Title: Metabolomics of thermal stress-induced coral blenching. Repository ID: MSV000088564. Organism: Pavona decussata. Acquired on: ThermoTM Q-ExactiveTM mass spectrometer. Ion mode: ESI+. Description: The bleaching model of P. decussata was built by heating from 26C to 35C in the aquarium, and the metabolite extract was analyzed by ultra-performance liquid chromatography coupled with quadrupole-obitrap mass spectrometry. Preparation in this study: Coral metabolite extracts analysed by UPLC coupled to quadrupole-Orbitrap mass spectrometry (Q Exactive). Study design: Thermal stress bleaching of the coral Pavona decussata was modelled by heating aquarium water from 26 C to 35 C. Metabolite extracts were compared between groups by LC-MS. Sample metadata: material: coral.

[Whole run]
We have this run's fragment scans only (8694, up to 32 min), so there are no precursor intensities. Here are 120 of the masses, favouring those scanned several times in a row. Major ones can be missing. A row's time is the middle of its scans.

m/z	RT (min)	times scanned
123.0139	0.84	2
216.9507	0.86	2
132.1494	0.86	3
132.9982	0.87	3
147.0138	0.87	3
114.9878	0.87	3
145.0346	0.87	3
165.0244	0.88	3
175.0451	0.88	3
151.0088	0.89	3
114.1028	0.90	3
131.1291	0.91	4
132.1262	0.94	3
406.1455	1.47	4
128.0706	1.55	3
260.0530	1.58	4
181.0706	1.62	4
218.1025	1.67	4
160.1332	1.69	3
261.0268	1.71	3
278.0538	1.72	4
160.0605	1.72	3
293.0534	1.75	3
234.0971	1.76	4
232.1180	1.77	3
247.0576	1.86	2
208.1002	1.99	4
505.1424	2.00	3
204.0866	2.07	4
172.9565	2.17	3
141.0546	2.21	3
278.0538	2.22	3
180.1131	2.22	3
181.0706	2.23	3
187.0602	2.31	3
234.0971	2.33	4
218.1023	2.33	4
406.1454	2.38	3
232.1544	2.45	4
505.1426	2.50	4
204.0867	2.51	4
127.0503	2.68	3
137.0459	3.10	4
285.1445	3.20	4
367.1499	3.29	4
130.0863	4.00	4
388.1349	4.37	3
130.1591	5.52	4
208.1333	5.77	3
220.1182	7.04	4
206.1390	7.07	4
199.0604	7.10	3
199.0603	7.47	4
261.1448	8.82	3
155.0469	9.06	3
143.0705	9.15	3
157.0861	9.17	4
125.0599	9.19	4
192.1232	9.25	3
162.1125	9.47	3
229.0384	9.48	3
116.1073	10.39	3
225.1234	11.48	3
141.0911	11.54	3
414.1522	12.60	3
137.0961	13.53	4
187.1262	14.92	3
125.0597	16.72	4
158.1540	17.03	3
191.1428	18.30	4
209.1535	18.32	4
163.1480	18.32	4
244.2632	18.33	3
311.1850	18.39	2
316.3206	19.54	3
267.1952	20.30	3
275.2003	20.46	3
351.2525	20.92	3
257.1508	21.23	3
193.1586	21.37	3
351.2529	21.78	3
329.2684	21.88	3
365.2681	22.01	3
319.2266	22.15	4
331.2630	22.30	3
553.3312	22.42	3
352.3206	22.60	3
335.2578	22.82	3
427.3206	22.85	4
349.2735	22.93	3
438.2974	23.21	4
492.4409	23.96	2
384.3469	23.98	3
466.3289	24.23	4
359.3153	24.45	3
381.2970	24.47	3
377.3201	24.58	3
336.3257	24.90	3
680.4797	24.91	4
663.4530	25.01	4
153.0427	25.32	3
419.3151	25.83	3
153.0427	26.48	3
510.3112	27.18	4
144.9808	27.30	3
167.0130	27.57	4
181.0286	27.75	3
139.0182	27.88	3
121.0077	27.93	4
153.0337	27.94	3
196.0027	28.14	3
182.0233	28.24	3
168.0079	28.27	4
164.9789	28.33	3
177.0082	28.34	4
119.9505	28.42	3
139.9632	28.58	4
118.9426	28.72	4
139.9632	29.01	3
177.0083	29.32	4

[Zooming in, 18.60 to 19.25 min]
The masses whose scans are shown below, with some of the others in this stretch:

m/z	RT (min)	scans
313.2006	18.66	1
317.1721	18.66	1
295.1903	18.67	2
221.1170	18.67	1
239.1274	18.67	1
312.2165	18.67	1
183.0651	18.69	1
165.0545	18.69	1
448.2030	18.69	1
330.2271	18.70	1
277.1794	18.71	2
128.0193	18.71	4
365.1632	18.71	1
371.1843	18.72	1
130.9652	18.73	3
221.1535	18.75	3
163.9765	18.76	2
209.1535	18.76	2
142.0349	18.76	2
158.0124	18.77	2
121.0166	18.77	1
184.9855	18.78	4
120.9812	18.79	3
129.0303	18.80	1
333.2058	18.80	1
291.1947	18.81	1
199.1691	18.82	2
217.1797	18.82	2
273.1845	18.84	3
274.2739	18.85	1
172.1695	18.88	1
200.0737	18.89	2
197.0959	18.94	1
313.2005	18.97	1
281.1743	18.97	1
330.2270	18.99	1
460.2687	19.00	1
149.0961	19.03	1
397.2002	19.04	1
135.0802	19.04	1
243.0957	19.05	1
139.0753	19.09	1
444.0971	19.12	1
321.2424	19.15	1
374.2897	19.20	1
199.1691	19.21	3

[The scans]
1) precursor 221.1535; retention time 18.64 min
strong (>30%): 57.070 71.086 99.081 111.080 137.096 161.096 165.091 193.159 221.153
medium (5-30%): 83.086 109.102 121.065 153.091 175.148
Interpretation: Composition C14H21O2+; not identified further.
Assigned peaks: 57.070 C4H9+; 71.086 C5H11+; 83.086 C6H11+; 99.081 C6H11O+; 109.102 C8H13+; 111.080 C7H11O+; 121.065 C8H9O+; 137.096 C9H13O+ (loss of C5H8O); 153.091 C9H13O2+ (loss of C5H8); 161.096 C11H13O+ (loss of C3H8O); 165.091 C10H13O2+ (loss of C4H8); 175.148 C13H19+ (loss of CH2O2); 193.159 C13H21O+ (loss of CO); 221.153 precursor

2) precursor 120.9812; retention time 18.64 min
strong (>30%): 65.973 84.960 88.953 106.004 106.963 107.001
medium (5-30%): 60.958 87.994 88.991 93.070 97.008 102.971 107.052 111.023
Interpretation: Precursor loses H2O to 102.971, 2 H2O to 84.960.

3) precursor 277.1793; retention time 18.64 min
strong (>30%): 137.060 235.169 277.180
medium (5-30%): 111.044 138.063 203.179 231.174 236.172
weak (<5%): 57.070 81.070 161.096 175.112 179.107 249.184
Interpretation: Composition C17H25O3+; not identified further.
Assigned peaks: 57.070 C4H9+; 81.070 C6H9+; 111.044 C6H7O2+; 137.060 C8H9O2+; 161.096 C11H13O+; 175.112 C12H15O+; 179.107 C11H15O2+ (loss of C6H10O); 203.179 C15H23+ (loss of C2H2O3); 231.174 C16H23O+ (loss of CH2O2); 235.169 C15H23O2+ (loss of C2H2O); 249.184 C16H25O2+ (loss of CO); 277.180 precursor

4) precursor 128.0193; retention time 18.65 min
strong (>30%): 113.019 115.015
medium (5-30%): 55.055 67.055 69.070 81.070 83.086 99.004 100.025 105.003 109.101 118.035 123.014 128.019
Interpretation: Precursor loses CO to 100.025.

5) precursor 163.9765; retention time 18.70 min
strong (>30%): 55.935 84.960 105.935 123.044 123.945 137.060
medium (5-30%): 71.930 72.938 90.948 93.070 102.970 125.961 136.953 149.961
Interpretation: Likely inorganic or metal-containing ion.

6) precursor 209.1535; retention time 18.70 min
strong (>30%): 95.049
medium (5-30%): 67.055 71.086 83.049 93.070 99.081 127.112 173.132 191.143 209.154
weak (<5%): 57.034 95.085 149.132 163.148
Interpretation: Composition C13H21O2+; not identified further.
Assigned peaks: 57.034 C3H5O+; 67.055 C5H7+; 71.086 C5H11+; 83.049 C5H7O+; 93.070 C7H9+; 95.049 C6H7O+; 95.085 C7H11+; 99.081 C6H11O+; 127.112 C8H15O+ (loss of C5H6O); 149.132 C11H17+ (loss of C2H4O2); 163.148 C12H19+ (loss of CH2O2); 173.132 C13H17+ (loss of 2 H2O); 191.143 C13H19O+ (loss of H2O); 209.154 precursor

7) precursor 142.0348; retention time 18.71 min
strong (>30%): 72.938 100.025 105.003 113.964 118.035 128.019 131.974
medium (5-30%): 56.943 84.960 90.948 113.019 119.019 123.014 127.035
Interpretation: Precursor loses C2H2O to 100.025.

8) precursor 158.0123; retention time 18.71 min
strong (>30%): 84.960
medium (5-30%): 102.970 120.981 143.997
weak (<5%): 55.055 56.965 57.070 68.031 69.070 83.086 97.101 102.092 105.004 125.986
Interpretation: Probably not a sample metabolite as such: calcium adduct ion, CaC4H8NO3+.

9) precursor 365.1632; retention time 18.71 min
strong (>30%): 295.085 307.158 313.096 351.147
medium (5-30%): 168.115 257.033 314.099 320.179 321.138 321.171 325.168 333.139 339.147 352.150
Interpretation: Likely metal adduct ion.

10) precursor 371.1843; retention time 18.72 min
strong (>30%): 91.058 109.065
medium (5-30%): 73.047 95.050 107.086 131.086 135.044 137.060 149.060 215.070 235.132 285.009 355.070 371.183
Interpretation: Ion C22H27O5+, likely [M+H]+ of C22H26O5; structure open.
Assigned peaks: 95.050 C6H7O+; 107.086 C8H11+; 109.065 C7H9O+; 131.086 C10H11+; 135.044 C8H7O2+; 137.060 C8H9O2+; 149.060 C9H9O2+; 215.070 C13H11O3+; 235.132 C14H19O3+; 371.183 precursor

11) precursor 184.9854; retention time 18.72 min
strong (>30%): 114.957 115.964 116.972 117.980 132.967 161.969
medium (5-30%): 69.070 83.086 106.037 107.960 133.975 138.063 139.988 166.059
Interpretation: Likely inorganic or metal-containing ion.

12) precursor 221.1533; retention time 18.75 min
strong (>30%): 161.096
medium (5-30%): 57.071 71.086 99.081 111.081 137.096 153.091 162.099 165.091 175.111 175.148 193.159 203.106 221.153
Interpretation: Composition C14H21O2+; not identified further.
Assigned peaks: 57.071 C4H9+; 71.086 C5H11+; 99.081 C6H11O+; 111.081 C7H11O+; 137.096 C9H13O+ (loss of C5H8O); 153.091 C9H13O2+ (loss of C5H8); 161.096 C11H13O+ (loss of C3H8O); 165.091 C10H13O2+ (loss of C4H8); 175.111 C12H15O+ (loss of C2H6O); 175.148 C13H19+ (loss of CH2O2); 193.159 C13H21O+ (loss of CO); 221.153 precursor

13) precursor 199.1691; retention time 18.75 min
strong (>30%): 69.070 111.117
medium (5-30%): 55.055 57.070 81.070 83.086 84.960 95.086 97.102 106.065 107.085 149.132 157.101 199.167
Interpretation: Composition C12H23O2+; not identified further.
Structure candidates, most likely first: CC(C)C(=O)OCC(C)(C)C(O)C(C)C as [M+H-H2O]+ 0.16; (1-hydroxy-2,2,4-trimethylpentan-3-yl) 2-methylpropanoate, CC(C)C(=O)OC(C(C)C)C(C)(C)CO as [M+H-H2O]+ 0.07; [(Z)-oct-5-enyl] 2-methylpropanoate, CCC=CCCCCOC(=O)C(C)C as [M+H]+ 0.04; none of these 0.73
Assigned peaks: 55.055 C4H7+; 57.070 C4H9+; 69.070 C5H9+; 81.070 C6H9+; 83.086 C6H11+; 95.086 C7H11+; 97.102 C7H13+; 107.085 C8H11+; 111.117 C8H15+ (loss of C4H8O2); 149.132 C11H17+

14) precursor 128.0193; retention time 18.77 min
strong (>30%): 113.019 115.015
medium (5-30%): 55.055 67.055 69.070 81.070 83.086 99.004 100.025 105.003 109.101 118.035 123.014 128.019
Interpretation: Precursor loses CO to 100.025.

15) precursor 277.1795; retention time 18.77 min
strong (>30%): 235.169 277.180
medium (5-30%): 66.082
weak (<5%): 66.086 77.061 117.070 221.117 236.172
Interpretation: Composition C17H25O3+; not identified further.
Structure candidates for C17H24O3 [M+H]+, most likely first: [3-(3,5,5-trimethylhexanoyl)phenyl] acetate, CC(=O)Oc1cccc(C(=O)CC(C)CC(C)(C)C)c1 0.17; COc1ccc(OC(C)=O)c2c1C(C)(C)CCC2(C)C 0.03; none of these 0.80
Assigned peaks: 117.070 C9H9+; 221.117 C13H17O3+ (loss of C4H8); 235.169 C15H23O2+ (loss of C2H2O); 277.180 precursor

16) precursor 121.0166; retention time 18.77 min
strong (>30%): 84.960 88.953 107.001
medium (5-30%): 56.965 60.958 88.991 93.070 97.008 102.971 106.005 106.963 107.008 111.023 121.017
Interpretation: Precursor loses CH4O to 88.991.

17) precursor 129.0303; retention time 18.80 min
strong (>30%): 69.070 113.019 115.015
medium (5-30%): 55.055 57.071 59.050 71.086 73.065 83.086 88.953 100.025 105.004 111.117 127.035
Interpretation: Unknown.

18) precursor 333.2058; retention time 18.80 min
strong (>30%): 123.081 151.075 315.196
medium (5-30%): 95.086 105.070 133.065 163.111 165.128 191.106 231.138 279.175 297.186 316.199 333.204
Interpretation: Composition C20H29O4+; not identified further.
Assigned peaks: 95.086 C7H11+; 105.070 C8H9+; 123.081 C8H11O+; 133.065 C9H9O+; 151.075 C9H11O2+; 163.111 C11H15O+; 165.128 C11H17O+; 191.106 C12H15O2+; 231.138 C15H19O2+; 279.175 C20H23O+ (loss of 3 H2O); 297.186 C20H25O2+ (loss of 2 H2O); 315.196 C20H27O3+ (loss of H2O); 333.204 precursor

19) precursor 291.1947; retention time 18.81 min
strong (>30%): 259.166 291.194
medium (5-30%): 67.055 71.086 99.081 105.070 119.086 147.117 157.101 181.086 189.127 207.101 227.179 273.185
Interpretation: Best ion formula, uncertain: C18H27O3+.
Assigned peaks: 67.055 C5H7+; 71.086 C5H11+; 99.081 C6H11O+; 105.070 C8H9+; 119.086 C9H11+; 147.117 C11H15+; 157.101 C12H13+; 181.086 C10H13O3+; 189.127 C13H17O+; 207.101 C12H15O3+ (loss of C6H12); 227.179 C17H23+ (loss of CH2O2 + H2O); 273.185 C18H25O2+ (loss of H2O); 291.194 precursor

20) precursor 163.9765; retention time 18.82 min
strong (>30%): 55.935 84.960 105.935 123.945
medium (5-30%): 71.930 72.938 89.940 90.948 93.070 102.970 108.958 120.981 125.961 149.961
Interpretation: Likely inorganic or metal-containing ion.

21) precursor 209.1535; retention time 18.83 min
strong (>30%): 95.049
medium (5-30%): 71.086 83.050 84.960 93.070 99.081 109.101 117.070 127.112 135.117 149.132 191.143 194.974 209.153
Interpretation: Composition C13H21O2+; not identified further.
Assigned peaks: 71.086 C5H11+; 83.050 C5H7O+; 93.070 C7H9+; 95.049 C6H7O+; 99.081 C6H11O+; 109.101 C8H13+; 127.112 C8H15O+ (loss of C5H6O); 135.117 C10H15+ (loss of C3H6O2); 149.132 C11H17+ (loss of C2H4O2); 191.143 C13H19O+ (loss of H2O); 209.153 precursor

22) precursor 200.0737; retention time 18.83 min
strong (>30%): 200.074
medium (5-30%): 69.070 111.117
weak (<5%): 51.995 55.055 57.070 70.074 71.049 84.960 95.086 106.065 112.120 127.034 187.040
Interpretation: Fragments with one fitting formula: 106.065 C7H8N+, 95.086 C7H11+, 71.049 C4H7O+, 69.070 C5H9+, 57.070 C4H9+, 55.055 C4H7+.

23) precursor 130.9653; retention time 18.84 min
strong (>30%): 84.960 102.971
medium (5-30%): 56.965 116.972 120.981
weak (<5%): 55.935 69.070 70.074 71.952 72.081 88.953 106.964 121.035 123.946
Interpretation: Likely inorganic or metal-containing ion.

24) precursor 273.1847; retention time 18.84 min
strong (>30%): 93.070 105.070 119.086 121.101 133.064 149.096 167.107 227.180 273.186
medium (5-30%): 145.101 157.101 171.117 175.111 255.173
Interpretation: Composition C18H25O2+; not identified further.
Assigned peaks: 93.070 C7H9+; 105.070 C8H9+; 119.086 C9H11+; 121.101 C9H13+; 133.064 C9H9O+; 145.101 C11H13+; 149.096 C10H13O+; 157.101 C12H13+; 167.107 C10H15O2+; 171.117 C13H15+; 175.111 C12H15O+ (loss of C6H10O); 227.180 C17H23+ (loss of CH2O2); 273.186 precursor

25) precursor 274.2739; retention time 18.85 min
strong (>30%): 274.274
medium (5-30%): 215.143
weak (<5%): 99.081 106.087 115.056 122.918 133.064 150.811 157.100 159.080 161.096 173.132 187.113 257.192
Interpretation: Best ion formula, uncertain: C16H36NO2+.

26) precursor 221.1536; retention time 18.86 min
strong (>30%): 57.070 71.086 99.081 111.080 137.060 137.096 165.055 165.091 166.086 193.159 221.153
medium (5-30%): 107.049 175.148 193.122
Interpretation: Composition C14H21O2+; not identified further.
Assigned peaks: 57.070 C4H9+; 71.086 C5H11+; 99.081 C6H11O+; 107.049 C7H7O+; 111.080 C7H11O+; 137.060 C8H9O2+ (loss of C6H12); 137.096 C9H13O+ (loss of C5H8O); 165.091 C10H13O2+ (loss of C4H8); 175.148 C13H19+ (loss of CH2O2); 193.122 C12H17O2+ (loss of C2H4); 193.159 C13H21O+ (loss of CO); 221.153 precursor

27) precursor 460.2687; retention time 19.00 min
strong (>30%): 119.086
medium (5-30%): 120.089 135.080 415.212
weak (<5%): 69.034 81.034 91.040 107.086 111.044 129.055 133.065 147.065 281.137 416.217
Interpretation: Fragments with one fitting formula: 135.080 C9H11O+, 119.086 C9H11+.

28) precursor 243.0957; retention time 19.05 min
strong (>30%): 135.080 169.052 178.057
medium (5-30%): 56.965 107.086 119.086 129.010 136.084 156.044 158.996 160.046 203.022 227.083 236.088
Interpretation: Unknown.

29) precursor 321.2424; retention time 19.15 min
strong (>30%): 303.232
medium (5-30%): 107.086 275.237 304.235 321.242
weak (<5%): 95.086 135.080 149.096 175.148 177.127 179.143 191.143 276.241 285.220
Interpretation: Ion C20H33O3+, likely [M+H]+ of C20H32O3; structure open.
Assigned peaks: 107.086 C8H11+; 275.237 C19H31O+ (loss of CH2O2); 303.232 C20H31O2+ (loss of H2O); 321.242 precursor

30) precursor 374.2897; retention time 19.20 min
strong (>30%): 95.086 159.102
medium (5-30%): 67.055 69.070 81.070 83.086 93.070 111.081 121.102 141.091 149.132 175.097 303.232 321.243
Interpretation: A weak lead: FA 20:2;O3, C20H36O5, [M+NH4]+.
Assigned peaks: 67.055 C5H7+; 69.070 C5H9+; 81.070 C6H9+; 83.086 C6H11+; 93.070 C7H9+; 95.086 C7H11+; 111.081 C7H11O+; 121.102 C9H13+; 141.091 C8H13O2+; 149.132 C11H17+; 159.102 C8H15O3+; 175.097 C8H15O4+; 303.232 C20H31O2+; 321.243 C20H33O3+ (loss of 2 H2O + NH3)

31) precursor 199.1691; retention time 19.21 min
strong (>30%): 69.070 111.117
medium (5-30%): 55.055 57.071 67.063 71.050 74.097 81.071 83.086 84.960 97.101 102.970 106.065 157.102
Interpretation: Composition C12H23O2+; not identified further. May be an in-source fragment.
Assigned peaks: 55.055 C4H7+; 57.071 C4H9+; 69.070 C5H9+; 71.050 C4H7O+; 81.071 C6H9+; 83.086 C6H11+; 97.101 C7H13+; 111.117 C8H15+ (loss of C4H8O2)

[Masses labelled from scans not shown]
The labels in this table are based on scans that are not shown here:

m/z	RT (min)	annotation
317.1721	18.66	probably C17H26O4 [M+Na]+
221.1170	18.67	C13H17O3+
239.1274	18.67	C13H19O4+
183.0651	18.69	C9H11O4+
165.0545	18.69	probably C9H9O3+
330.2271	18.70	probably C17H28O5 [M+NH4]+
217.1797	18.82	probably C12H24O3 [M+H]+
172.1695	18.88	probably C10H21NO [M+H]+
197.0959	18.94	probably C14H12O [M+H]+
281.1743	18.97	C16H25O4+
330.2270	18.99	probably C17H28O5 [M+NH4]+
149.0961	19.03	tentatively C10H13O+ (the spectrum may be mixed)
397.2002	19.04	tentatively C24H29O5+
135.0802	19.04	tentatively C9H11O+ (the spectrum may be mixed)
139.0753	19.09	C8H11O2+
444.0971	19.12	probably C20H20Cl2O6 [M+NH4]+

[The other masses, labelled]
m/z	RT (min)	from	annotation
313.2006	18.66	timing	probably [M+H]+ of the molecule that gives 330.2271 (C17H28O5)
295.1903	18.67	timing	probably [M+H]+ of the molecule that gives 317.1721 (C17H26O4)
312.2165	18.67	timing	probably [M+NH4]+ of the molecule that gives 317.1721 (C17H26O4)
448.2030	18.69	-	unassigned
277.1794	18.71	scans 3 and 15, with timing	probably [M+H-2H2O]+ of the molecule that gives 330.2271 (C17H28O5)
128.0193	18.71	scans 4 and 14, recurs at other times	unassigned (perhaps background, or a peak's tail)
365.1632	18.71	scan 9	probably a metal adduct ion
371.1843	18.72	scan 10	probably C22H26O5 [M+H]+
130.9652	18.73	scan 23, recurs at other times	probably an inorganic or metal-containing ion (perhaps background, or a peak's tail)
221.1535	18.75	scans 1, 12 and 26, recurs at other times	C14H21O2+ (perhaps background, or a peak's tail)
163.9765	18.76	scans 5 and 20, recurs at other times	probably an inorganic or metal-containing ion (perhaps background, or a peak's tail)
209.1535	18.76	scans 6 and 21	C13H21O2+
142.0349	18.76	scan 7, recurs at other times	unassigned (perhaps background, or a peak's tail)
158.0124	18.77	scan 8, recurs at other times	probably a calcium adduct ion (perhaps background, or a peak's tail)
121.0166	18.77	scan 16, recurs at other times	unassigned (perhaps background, or a peak's tail)
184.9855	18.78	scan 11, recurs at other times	probably an inorganic or metal-containing ion (perhaps background, or a peak's tail)
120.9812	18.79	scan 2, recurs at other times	unassigned (perhaps background, or a peak's tail)
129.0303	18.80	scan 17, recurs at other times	unassigned (perhaps background, or a peak's tail)
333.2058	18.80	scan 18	C20H29O4+
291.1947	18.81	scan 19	tentatively C18H27O3+
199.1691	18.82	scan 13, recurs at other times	C12H23O2+ (perhaps background, or a peak's tail)
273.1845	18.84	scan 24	C18H25O2+
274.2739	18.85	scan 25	tentatively C16H36NO2+
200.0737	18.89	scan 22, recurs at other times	unassigned (perhaps background, or a peak's tail)
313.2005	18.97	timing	probably [M+H]+ of the molecule that gives 330.2270 (C17H28O5)
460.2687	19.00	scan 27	unassigned
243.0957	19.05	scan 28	unassigned
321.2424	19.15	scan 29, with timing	probably [M+H-2H2O]+ of the molecule that gives 374.2897 (tentatively FA 20:2;O3)
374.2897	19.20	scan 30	tentatively FA 20:2;O3, C20H36O5 [M+NH4]+
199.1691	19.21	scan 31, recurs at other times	C12H23O2+ (perhaps background, or a peak's tail)

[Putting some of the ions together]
- At 18.66 min, 3 masses probably come from one molecule, C17H26O4: 317.1721 [M+Na]+, 295.1903 [M+H]+ and 312.2165 [M+NH4]+.
- At 18.70 min, 3 masses probably come from one molecule, C17H28O5: 330.2271 [M+NH4]+, 313.2006 [M+H]+ and 277.1794 [M+H-2H2O]+.
- At 18.99 min, 2 masses probably come from one molecule, C17H28O5: 330.2270 [M+NH4]+ and 313.2005 [M+H]+.
- At 19.20 min, 2 masses probably come from one molecule, tentatively FA 20:2;O3 (C20H36O5): 374.2897 [M+NH4]+ and 321.2424 [M+H-2H2O]+.